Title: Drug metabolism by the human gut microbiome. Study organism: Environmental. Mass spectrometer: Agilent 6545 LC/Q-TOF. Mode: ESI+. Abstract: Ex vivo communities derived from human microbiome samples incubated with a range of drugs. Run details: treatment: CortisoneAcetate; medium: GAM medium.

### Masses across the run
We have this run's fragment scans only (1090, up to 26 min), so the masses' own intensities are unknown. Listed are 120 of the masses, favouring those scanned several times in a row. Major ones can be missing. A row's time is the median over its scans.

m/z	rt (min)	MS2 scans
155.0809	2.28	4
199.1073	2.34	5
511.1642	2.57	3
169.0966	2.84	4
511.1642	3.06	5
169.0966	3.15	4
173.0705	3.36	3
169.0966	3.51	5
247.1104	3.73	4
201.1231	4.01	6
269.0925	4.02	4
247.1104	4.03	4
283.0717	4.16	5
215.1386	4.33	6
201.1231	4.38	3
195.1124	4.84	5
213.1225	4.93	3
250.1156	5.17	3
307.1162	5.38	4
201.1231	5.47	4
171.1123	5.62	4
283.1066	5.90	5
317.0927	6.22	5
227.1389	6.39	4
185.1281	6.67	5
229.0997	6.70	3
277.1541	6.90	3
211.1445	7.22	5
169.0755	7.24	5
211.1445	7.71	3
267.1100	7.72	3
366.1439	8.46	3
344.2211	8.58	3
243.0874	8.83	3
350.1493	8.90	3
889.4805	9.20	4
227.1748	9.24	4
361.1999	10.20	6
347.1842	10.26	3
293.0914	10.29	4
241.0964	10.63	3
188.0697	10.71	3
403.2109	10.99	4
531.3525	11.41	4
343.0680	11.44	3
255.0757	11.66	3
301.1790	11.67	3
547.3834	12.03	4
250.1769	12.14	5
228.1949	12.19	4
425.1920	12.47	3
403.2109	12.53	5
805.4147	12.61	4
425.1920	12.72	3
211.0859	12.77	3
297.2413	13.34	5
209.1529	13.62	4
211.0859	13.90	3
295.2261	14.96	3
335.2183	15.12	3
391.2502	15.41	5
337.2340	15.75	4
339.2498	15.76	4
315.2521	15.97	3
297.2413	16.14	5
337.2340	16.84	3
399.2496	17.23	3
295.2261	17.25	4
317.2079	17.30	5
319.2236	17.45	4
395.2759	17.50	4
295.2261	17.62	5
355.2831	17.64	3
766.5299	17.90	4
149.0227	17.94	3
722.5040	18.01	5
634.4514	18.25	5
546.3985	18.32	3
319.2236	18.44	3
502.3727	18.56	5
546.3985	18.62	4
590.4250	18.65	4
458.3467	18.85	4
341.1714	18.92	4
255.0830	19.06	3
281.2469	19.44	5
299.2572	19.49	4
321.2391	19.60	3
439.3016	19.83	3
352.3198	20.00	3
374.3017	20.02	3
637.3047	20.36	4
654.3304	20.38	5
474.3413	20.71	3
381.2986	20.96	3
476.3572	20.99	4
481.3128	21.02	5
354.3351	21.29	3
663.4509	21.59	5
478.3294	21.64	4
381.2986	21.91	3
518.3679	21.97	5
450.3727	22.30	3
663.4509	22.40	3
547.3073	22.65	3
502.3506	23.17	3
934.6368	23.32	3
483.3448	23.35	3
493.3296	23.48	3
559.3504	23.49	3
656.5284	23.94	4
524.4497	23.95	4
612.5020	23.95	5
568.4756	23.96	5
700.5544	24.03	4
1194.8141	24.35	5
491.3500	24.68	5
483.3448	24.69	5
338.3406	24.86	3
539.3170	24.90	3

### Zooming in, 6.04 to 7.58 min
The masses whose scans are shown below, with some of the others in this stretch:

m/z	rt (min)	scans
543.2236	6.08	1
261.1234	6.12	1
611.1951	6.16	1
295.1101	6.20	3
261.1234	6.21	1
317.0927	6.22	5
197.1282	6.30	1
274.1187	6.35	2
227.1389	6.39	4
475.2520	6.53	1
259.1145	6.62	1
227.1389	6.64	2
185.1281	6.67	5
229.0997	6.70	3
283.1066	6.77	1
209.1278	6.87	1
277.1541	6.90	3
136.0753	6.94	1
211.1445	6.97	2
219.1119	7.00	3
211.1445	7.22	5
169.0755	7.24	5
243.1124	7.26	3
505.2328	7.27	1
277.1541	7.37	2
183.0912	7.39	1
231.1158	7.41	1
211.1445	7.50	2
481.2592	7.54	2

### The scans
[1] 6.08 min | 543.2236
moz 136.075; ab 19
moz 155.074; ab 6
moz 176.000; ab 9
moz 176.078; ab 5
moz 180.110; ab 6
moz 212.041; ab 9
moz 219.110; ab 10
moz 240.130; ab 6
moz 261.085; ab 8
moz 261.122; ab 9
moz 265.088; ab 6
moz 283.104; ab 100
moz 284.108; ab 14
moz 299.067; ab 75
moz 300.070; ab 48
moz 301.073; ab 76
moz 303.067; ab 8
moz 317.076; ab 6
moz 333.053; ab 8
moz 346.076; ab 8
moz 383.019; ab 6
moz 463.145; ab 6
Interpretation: Likely cyclo(tyrosyl-prolyl), O=C1NC(Cc2ccc(O)cc2)C(=O)N2CCCC12 or a close isomer (C14H16N2O3, [2M+Na]+). Another ion of the same compound would help confirm this. Estimated probability 0.75.
Peak assignments: 136.075 = C8H10NO+; 176.078 = C7H11N3NaO+; 180.110 = C7H15N3NaO+; 212.041 = C9H7N3NaO2+; 219.110 = C10H16N2NaO2+; 240.130 = C9H19N3NaO3+; 265.088 = C9H14N4NaO4+; 300.070 = C13H13N2NaO5+•; 303.067 = C11H12N4NaO5+; 346.076 = C17H13N3NaO4+

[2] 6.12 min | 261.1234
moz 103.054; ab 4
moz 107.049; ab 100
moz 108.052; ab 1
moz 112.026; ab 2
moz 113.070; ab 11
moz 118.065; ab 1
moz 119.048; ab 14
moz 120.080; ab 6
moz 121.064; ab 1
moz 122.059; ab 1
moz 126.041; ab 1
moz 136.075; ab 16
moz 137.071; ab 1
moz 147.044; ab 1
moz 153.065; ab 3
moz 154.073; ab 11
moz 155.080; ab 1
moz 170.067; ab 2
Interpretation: Level 3: C14H16N2O3 | [M+H]+ | cyclo(tyrosyl-prolyl) or isomer | O=C1NC(Cc2ccc(O)cc2)C(=O)N2CCCC12.
Peak assignments: 107.049 = C7H7O+; 113.070 = C5H9N2O+; 118.065 = C8H8N+; 119.048 = C8H7O+; 121.064 = C8H9O+; 122.059 = C7H8NO+; 136.075 = C8H10NO+; 137.071 = C7H9N2O+; 147.044 = C9H7O2+; 153.065 = C7H9N2O2+; 154.073 = C7H10N2O2+•; 155.080 = C7H11N2O2+

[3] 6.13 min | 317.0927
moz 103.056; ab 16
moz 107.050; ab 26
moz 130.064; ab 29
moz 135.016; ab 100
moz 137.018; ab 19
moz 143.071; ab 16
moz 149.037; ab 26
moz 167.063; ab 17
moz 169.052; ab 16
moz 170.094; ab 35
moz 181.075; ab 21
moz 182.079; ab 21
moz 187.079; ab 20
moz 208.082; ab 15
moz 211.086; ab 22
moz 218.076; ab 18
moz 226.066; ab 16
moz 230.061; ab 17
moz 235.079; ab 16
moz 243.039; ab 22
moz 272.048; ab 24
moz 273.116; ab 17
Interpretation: C14H18N2NaO3S+; most likely C14H18N2O3S as [M+Na]+. No structure assigned. Another ion of the same compound would help confirm this. Estimated probability 0.92.
Peak assignments: 103.056 = C5H11S+; 130.064 = C9H8N+; 135.016 = C4H4N2NaO2+; 143.071 = C7H11O3+; 167.063 = C8H11N2S+; 170.094 = C12H12N+; 182.079 = C7H13NNaO3+; 187.079 = C9H15O2S+; 218.076 = C10H13NNaO3+ (C4H5NS lost); 235.079 = C13H15O2S+ (CH3N2NaO lost)

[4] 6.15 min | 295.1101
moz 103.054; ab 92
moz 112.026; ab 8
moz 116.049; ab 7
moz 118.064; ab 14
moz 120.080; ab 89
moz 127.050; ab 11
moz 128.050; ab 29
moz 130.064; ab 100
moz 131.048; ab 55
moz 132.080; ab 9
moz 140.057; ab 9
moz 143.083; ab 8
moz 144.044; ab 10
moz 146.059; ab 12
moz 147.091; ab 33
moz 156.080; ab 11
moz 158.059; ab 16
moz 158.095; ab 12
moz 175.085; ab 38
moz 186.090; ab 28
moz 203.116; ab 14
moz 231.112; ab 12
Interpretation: Comes out with scan 3, and the two masses fit one molecule, C14H18N2O3S, as [M+Na]+ there and [M+H]+ here. So this ion is probably C14H19N2O3S+.
Peak assignments: 103.054 = C8H7+; 116.049 = C8H6N+; 118.064 = C8H8N+; 120.080 = C8H10N+; 127.050 = C5H7N2O2+; 130.064 = C9H8N+; 131.048 = C9H7O+; 132.080 = C9H10N+; 144.044 = C9H6NO+; 146.059 = C9H8NO+; 147.091 = C9H11N2+; 156.080 = C11H10N+; 158.059 = C10H8NO+; 158.095 = C11H12N+; 175.085 = C10H11N2O+; 186.090 = C12H12NO+; 203.116 = C12H15N2O+ (C2H4O2S lost); 231.112 = C13H15N2O2+ (CH4OS lost)

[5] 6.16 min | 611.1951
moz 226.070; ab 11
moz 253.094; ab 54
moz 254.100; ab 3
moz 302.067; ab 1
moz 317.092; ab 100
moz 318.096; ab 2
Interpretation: Elutes with scan 3, and the two masses fit one molecule, C14H18N2O3S, as [M+Na]+ there and [2M+Na]+ here. So this ion is probably C28H36N4NaO6S2+.

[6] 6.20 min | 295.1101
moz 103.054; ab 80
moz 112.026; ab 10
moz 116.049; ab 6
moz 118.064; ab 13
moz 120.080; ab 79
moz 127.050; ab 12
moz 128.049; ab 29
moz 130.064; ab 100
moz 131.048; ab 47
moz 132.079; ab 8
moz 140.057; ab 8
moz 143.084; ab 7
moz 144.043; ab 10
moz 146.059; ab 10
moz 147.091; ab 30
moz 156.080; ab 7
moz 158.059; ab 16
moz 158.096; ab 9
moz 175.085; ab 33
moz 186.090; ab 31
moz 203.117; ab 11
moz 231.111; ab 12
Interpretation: Appears at about the same time as scan 3, and the two masses fit one molecule, C14H18N2O3S, as [M+Na]+ there and [M+H]+ here. That would make the ion C14H19N2O3S+.
Peak assignments: 103.054 = C8H7+; 116.049 = C8H6N+; 118.064 = C8H8N+; 120.080 = C8H10N+; 127.050 = C5H7N2O2+; 128.049 = C9H6N+; 130.064 = C9H8N+; 131.048 = C9H7O+; 132.079 = C9H10N+; 143.084 = C11H11+; 144.043 = C9H6NO+; 146.059 = C9H8NO+; 147.091 = C9H11N2+; 156.080 = C11H10N+; 158.059 = C10H8NO+; 158.096 = C11H12N+; 175.085 = C10H11N2O+; 186.090 = C12H12NO+; 203.117 = C12H15N2O+ (C2H4O2S lost); 231.111 = C13H15N2O2+ (CH4OS lost)

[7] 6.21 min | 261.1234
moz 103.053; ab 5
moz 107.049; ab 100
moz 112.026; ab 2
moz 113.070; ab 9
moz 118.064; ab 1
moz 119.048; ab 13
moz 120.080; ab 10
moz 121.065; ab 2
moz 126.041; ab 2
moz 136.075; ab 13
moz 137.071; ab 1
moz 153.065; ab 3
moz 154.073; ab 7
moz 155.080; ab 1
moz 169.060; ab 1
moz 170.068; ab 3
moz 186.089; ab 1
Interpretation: Level 3: C14H16N2O3 | [M+H]+ | cyclo(tyrosyl-prolyl) or isomer | O=C1NC(Cc2ccc(O)cc2)C(=O)N2CCCC12.
Peak assignments: 107.049 = C7H7O+; 113.070 = C5H9N2O+; 118.064 = C8H8N+; 119.048 = C8H7O+; 121.065 = C8H9O+; 136.075 = C8H10NO+; 153.065 = C7H9N2O2+; 155.080 = C7H11N2O2+

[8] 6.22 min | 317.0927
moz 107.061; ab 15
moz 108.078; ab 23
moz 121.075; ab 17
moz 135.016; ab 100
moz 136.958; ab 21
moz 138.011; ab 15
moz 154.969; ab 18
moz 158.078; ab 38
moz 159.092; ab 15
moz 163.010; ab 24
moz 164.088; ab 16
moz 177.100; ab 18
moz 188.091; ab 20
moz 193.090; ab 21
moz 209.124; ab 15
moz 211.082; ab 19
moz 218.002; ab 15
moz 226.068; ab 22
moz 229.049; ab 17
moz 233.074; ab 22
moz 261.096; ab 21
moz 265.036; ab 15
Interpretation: C14H18N2NaO3S+; most likely C14H18N2O3S as [M+Na]+. No structure assigned. Another ion of the same compound would help confirm this. Estimated probability 0.92.
Peak assignments: 108.078 = C5H11NNa+; 121.075 = C7H9N2+; 135.016 = C4H4N2NaO2+; 158.078 = C5H13NNaO3+; 163.010 = C5H4N2NaO3+; 177.100 = C10H13N2O+; 188.091 = C9H13N2NaO+•; 211.082 = C11H12N2NaO+; 226.068 = C14H12NS+; 233.074 = C12H13N2OS+ (C2H5NaO2 lost)

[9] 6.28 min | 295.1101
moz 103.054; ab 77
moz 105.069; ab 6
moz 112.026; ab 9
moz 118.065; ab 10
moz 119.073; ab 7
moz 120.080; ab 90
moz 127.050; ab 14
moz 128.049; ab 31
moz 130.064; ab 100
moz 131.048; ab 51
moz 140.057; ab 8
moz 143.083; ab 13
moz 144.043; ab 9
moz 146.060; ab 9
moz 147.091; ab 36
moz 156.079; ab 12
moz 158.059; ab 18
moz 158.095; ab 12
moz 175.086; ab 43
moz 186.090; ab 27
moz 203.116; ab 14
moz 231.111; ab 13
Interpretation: Appears at about the same time as scan 3, and together they fit one molecule, C14H18N2O3S, as [M+Na]+ there and [M+H]+ here. That would make the ion C14H19N2O3S+.
Peak assignments: 103.054 = C8H7+; 105.069 = C8H9+; 118.065 = C8H8N+; 120.080 = C8H10N+; 127.050 = C5H7N2O2+; 128.049 = C9H6N+; 130.064 = C9H8N+; 131.048 = C9H7O+; 144.043 = C9H6NO+; 146.060 = C9H8NO+; 147.091 = C9H11N2+; 156.079 = C11H10N+; 158.059 = C10H8NO+; 158.095 = C11H12N+; 175.086 = C10H11N2O+; 186.090 = C12H12NO+; 203.116 = C12H15N2O+ (C2H4O2S lost); 231.111 = C13H15N2O2+ (CH4OS lost)

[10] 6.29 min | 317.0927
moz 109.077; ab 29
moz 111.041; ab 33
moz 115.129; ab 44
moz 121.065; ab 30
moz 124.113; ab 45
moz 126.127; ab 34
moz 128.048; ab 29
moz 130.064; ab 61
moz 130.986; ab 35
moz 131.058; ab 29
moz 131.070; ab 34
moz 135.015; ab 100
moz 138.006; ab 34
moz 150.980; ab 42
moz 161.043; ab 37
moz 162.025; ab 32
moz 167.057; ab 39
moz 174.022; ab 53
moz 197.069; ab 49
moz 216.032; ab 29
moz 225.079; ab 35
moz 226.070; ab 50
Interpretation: C14H18N2NaO3S+; most likely C14H18N2O3S as [M+Na]+. No structure assigned. Another ion of the same compound would help confirm this. Estimated probability 0.92.
Peak assignments: 109.077 = C6H9N2+; 111.041 = C4H8NaO2+; 126.127 = C8H16N+; 128.048 = C9H6N+; 130.064 = C9H8N+; 130.986 = C4N2NaO2+; 131.058 = C6H8N2Na+; 131.070 = C6H11O3+; 135.015 = C4H4N2NaO2+; 161.043 = C7H8NNaO2+•; 167.057 = C9H8N2Na+; 174.022 = C6H8NO3S+; 197.069 = C12H9N2O+; 216.032 = C9H9N2NaOS+•; 226.070 = C11H11N2NaO2+•

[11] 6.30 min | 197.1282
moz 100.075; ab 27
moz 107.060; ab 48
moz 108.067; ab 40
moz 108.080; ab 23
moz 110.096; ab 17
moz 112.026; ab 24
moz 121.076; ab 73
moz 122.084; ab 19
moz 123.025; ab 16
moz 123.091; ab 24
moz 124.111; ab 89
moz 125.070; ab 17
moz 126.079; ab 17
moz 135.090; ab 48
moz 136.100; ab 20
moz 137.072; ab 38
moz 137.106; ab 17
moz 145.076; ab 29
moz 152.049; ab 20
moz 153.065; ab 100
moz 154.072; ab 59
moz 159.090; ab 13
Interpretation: C10H17N2O2+; most likely C10H16N2O2 as [M+H]+. No structure assigned. Estimated probability 0.84.
Peak assignments: 100.075 = C5H10NO+ (C5H7NO lost); 107.060 = C6H7N2+ (C4H10O2 lost); 108.067 = C6H8N2+•; 108.080 = C7H10N+ (C3H7NO2 lost); 110.096 = C7H12N+ (C3H5NO2 lost); 112.026 = C4H4N2O2+•; 121.076 = C7H9N2+ (C3H8O2 lost); 123.091 = C7H11N2+ (C3H6O2 lost); 124.111 = C8H14N+ (C2H3NO2 lost); 125.070 = C6H9N2O+ (C4H8O lost); 135.090 = C8H11N2+ (C2H6O2 lost); 137.106 = C8H13N2+ (C2H4O2 lost); 145.076 = C9H9N2+; 153.065 = C7H9N2O2+ (C3H8 lost); 154.072 = C7H10N2O2+•

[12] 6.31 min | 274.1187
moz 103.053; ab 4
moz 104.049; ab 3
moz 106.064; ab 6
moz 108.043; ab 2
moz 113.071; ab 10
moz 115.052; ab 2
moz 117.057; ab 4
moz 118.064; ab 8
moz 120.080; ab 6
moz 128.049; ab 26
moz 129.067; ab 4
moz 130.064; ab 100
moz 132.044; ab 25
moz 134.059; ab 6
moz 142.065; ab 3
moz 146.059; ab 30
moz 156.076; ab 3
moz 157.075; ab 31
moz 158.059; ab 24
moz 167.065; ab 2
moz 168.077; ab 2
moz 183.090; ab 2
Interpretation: Tentatively CC1NC(=O)C2CC3(O)c4ccccc4NC3N2C1=O or a related isomer (C14H15N3O3, [M+H]+). Estimated probability 0.52.
Peak assignments: 106.064 = C7H8N+; 113.071 = C5H9N2O+; 118.064 = C8H8N+; 120.080 = C8H10N+; 128.049 = C9H6N+; 130.064 = C9H8N+; 132.044 = C8H6NO+; 134.059 = C8H8NO+; 146.059 = C9H8NO+; 157.075 = C10H9N2+; 158.059 = C10H8NO+
Possible structures for C14H15N3O3 [M+H]+ (probability): CC1NC(=O)C2CC3(O)c4ccccc4NC3N2C1=O: 49%; other: 51%

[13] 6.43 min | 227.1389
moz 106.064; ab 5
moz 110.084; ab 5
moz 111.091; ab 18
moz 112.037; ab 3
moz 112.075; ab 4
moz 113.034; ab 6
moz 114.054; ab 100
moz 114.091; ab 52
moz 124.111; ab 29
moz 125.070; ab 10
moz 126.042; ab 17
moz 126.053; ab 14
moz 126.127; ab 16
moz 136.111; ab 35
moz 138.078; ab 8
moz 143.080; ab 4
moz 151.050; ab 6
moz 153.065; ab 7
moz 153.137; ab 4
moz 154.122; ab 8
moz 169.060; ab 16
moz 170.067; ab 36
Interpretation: Tentatively cyclo(L-Leu-L-4-Hyp), CC(C)CC1NC(=O)C2CC(O)CN2C1=O or a related isomer (C11H18N2O3, [M+H]+). Estimated probability 0.51.
Peak assignments: 106.064 = C7H8N+; 111.091 = C6H11N2+; 113.034 = C4H5N2O2+; 114.054 = C5H8NO2+; 114.091 = C6H12NO+; 124.111 = C8H14N+; 125.070 = C6H9N2O+; 126.042 = C5H6N2O2+•; 126.127 = C8H16N+; 136.111 = C9H14N+ (C2H5NO3 lost); 143.080 = C6H11N2O2+ (C5H8O lost); 153.065 = C7H9N2O2+ (C4H10O lost); 153.137 = C9H17N2+ (C2H2O3 lost); 154.122 = C9H16NO+ (C2H3NO2 lost); 169.060 = C7H9N2O3+ (C4H10 lost); 170.067 = C7H10N2O3+•
Possible structures for C11H18N2O3 [M+H]+ (probability): cyclo(L-Leu-L-4-Hyp), CC(C)CC1NC(=O)C2CC(O)CN2C1=O: 9%; CC(C)CC1NC(=O)C2C(O)CCN2C1=O: 5%; other: 86%

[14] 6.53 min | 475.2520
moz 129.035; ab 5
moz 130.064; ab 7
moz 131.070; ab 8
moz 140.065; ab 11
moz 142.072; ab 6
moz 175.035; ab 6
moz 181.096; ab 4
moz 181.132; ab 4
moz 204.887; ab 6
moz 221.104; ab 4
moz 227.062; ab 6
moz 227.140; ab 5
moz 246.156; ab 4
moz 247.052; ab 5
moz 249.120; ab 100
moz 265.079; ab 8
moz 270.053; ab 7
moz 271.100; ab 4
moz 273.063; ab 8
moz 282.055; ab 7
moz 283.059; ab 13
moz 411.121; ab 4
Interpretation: C22H36N4NaO6+; most likely C11H18N2O3 as [2M+Na]+. No structure assigned. Another ion of the same compound would help confirm this. Estimated probability 0.81.
Peak assignments: 130.064 = C9H8N+; 131.070 = C6H11O3+; 181.096 = C9H13N2O2+; 181.132 = C10H17N2O+; 221.104 = C13H14N2Na+; 227.062 = C7H12N2NaO5+; 246.156 = C12H21N3NaO+; 249.120 = C11H18N2NaO3+

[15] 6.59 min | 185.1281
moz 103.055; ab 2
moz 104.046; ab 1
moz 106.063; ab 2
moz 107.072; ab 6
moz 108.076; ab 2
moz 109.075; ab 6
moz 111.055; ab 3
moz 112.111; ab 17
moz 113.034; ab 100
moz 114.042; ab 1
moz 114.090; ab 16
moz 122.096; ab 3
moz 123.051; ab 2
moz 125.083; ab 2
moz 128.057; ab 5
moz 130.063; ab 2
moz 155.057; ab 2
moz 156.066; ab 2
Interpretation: C9H17N2O2+; most likely C9H16N2O2 as [M+H]+. No structure assigned. Estimated probability 0.96.
Peak assignments: 109.075 = C6H9N2+ (C3H8O2 lost); 112.111 = C7H14N+ (C2H3NO2 lost); 113.034 = C4H5N2O2+ (C5H12 lost); 114.090 = C6H12NO+ (C3H5NO lost)

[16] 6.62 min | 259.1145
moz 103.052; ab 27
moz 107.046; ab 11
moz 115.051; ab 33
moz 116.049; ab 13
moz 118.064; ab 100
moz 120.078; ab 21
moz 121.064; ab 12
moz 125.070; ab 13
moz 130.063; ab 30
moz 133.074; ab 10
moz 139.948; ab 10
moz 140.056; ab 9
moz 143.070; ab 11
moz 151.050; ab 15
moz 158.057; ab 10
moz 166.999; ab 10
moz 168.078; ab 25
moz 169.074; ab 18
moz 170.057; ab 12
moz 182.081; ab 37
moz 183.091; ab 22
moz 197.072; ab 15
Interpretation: Unassigned.

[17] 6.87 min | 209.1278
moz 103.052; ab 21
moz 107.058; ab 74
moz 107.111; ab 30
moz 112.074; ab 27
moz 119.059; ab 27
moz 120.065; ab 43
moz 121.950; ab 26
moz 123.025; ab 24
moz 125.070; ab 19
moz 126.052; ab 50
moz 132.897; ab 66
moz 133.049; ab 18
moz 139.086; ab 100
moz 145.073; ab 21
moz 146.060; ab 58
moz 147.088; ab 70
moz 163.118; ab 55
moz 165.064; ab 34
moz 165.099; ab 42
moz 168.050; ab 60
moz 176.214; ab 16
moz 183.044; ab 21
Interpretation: Best ion formula, uncertain: C11H17N2O2+. Much of the strong signal is not assigned to this ion.

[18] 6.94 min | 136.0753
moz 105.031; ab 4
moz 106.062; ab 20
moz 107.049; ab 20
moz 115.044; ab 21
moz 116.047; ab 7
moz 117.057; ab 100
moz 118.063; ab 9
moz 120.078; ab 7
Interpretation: The ion is C8H10NO+. A better scan would help confirm this. Estimated probability 0.92.
Peak assignments: 107.049 = C7H7O+ (CH3N lost); 117.057 = C8H7N+•

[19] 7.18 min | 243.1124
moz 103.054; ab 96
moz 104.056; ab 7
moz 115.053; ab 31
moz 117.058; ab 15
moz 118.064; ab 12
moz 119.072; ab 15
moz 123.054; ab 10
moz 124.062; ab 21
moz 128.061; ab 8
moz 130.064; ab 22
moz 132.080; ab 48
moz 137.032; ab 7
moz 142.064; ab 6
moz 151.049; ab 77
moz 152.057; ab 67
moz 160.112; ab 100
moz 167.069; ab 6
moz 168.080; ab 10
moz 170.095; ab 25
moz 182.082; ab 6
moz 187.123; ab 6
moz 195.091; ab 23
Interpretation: C14H15N2O2+; most likely C14H14N2O2 as [M+H]+. No structure assigned. Estimated probability 0.94.
Peak assignments: 103.054 = C8H7+; 115.053 = C9H7+; 117.058 = C8H7N+•; 118.064 = C8H8N+; 119.072 = C8H9N+•; 123.054 = C6H7N2O+; 124.062 = C6H8N2O+•; 130.064 = C9H8N+; 132.080 = C9H10N+; 142.064 = C10H8N+; 151.049 = C7H7N2O2+ (C7H8 lost); 152.057 = C7H8N2O2+•; 160.112 = C11H14N+ (C3HNO2 lost); 168.080 = C12H10N+ (C2H5NO2 lost); 170.095 = C12H12N+ (C2H3NO2 lost); 187.123 = C12H15N2+ (C2O2 lost); 195.091 = C13H11N2+ (CH4O2 lost)
Possible structures for C14H14N2O2 [M+H]+ (probability): cyclo(6,7-en-Pro-Phe), O=C1NC(Cc2ccccc2)C(=O)N2CCC=C12: 18%; other: 82%

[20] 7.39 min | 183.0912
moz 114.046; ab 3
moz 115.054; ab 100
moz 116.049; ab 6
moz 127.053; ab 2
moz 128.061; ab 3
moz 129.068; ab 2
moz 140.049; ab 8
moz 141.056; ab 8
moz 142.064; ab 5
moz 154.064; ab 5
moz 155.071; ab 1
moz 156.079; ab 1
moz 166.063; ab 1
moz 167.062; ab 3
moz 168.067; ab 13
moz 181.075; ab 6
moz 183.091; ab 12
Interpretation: [M+H]+, C12H10N2, Cc1nccc2c1[nH]c1ccccc12, Harman [level 2].
Peak assignments: 115.054 = C9H7+ (C3H4N2 lost); 116.049 = C8H6N+ (C4H5N lost); 129.068 = C10H9+ (C2H2N2 lost); 140.049 = C10H6N+ (C2H5N lost); 142.064 = C10H8N+ (C2H3N lost); 154.064 = C11H8N+ (CH3N lost); 156.079 = C11H10N+ (HCN lost); 166.063 = C12H8N+ (NH3 lost); 168.067 = C11H8N2+•; 183.091 = C12H11N2+ precursor

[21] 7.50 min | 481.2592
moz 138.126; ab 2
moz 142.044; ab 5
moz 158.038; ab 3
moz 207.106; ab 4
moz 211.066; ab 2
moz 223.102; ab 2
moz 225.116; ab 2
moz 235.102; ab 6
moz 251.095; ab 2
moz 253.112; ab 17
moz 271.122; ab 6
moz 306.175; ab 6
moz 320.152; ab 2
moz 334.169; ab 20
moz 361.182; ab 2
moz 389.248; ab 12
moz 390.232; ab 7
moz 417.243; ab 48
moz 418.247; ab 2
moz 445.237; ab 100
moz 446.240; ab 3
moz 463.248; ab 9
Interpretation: Neutral losses: 2 H2O to 445.237, CH2O2 + H2O to 417.243.

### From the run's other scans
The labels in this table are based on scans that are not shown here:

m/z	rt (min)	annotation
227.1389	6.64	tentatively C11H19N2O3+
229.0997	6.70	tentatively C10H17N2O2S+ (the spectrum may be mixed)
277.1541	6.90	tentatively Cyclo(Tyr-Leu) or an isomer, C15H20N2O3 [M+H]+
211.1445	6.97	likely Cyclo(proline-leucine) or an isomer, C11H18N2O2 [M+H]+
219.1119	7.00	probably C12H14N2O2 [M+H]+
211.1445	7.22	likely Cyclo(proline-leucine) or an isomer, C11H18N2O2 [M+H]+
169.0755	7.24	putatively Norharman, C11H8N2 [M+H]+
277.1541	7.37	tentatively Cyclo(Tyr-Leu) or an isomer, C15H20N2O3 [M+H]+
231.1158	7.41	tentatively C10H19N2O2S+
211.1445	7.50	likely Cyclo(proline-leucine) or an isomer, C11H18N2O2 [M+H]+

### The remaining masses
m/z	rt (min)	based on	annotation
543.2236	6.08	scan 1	likely cyclo(tyrosyl-prolyl) or an isomer, C14H16N2O3 [2M+Na]+
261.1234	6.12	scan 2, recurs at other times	tentatively cyclo(tyrosyl-prolyl) or an isomer, C14H16N2O3 [M+H]+ (perhaps background, or a peak's tail)
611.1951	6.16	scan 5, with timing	probably [2M+Na]+ of the molecule that gives 295.1101 (C14H18N2O3S)
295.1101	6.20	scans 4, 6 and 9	probably C14H18N2O3S [M+H]+
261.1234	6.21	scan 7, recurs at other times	tentatively cyclo(tyrosyl-prolyl) or an isomer, C14H16N2O3 [M+H]+ (perhaps background, or a peak's tail)
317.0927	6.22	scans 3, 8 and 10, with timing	probably [M+Na]+ of the molecule that gives 295.1101 (C14H18N2O3S)
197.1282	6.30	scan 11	probably C10H16N2O2 [M+H]+
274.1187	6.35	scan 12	tentatively CC1NC(=O)C2CC3(O)c4ccccc4NC3N2C1=O or an isomer, C14H15N3O3 [M+H]+
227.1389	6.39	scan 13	tentatively cyclo(L-Leu-L-4-Hyp) or an isomer, C11H18N2O3 [M+H]+
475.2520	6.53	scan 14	probably C11H18N2O3 [2M+Na]+
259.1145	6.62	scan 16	unknown
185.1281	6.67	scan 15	probably C9H16N2O2 [M+H]+
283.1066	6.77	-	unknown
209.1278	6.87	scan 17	tentatively C11H17N2O2+ (the spectrum may be mixed)
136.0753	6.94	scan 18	probably C8H10NO+
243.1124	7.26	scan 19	probably C14H14N2O2 [M+H]+
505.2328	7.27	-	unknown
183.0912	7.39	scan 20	putatively Harman, C12H10N2 [M+H]+
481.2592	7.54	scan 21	unknown

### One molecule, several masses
- At 6.20 min, 3 masses probably come from one molecule, C14H18N2O3S: 295.1101 [M+H]+, 317.0927 [M+Na]+ and 611.1951 [2M+Na]+.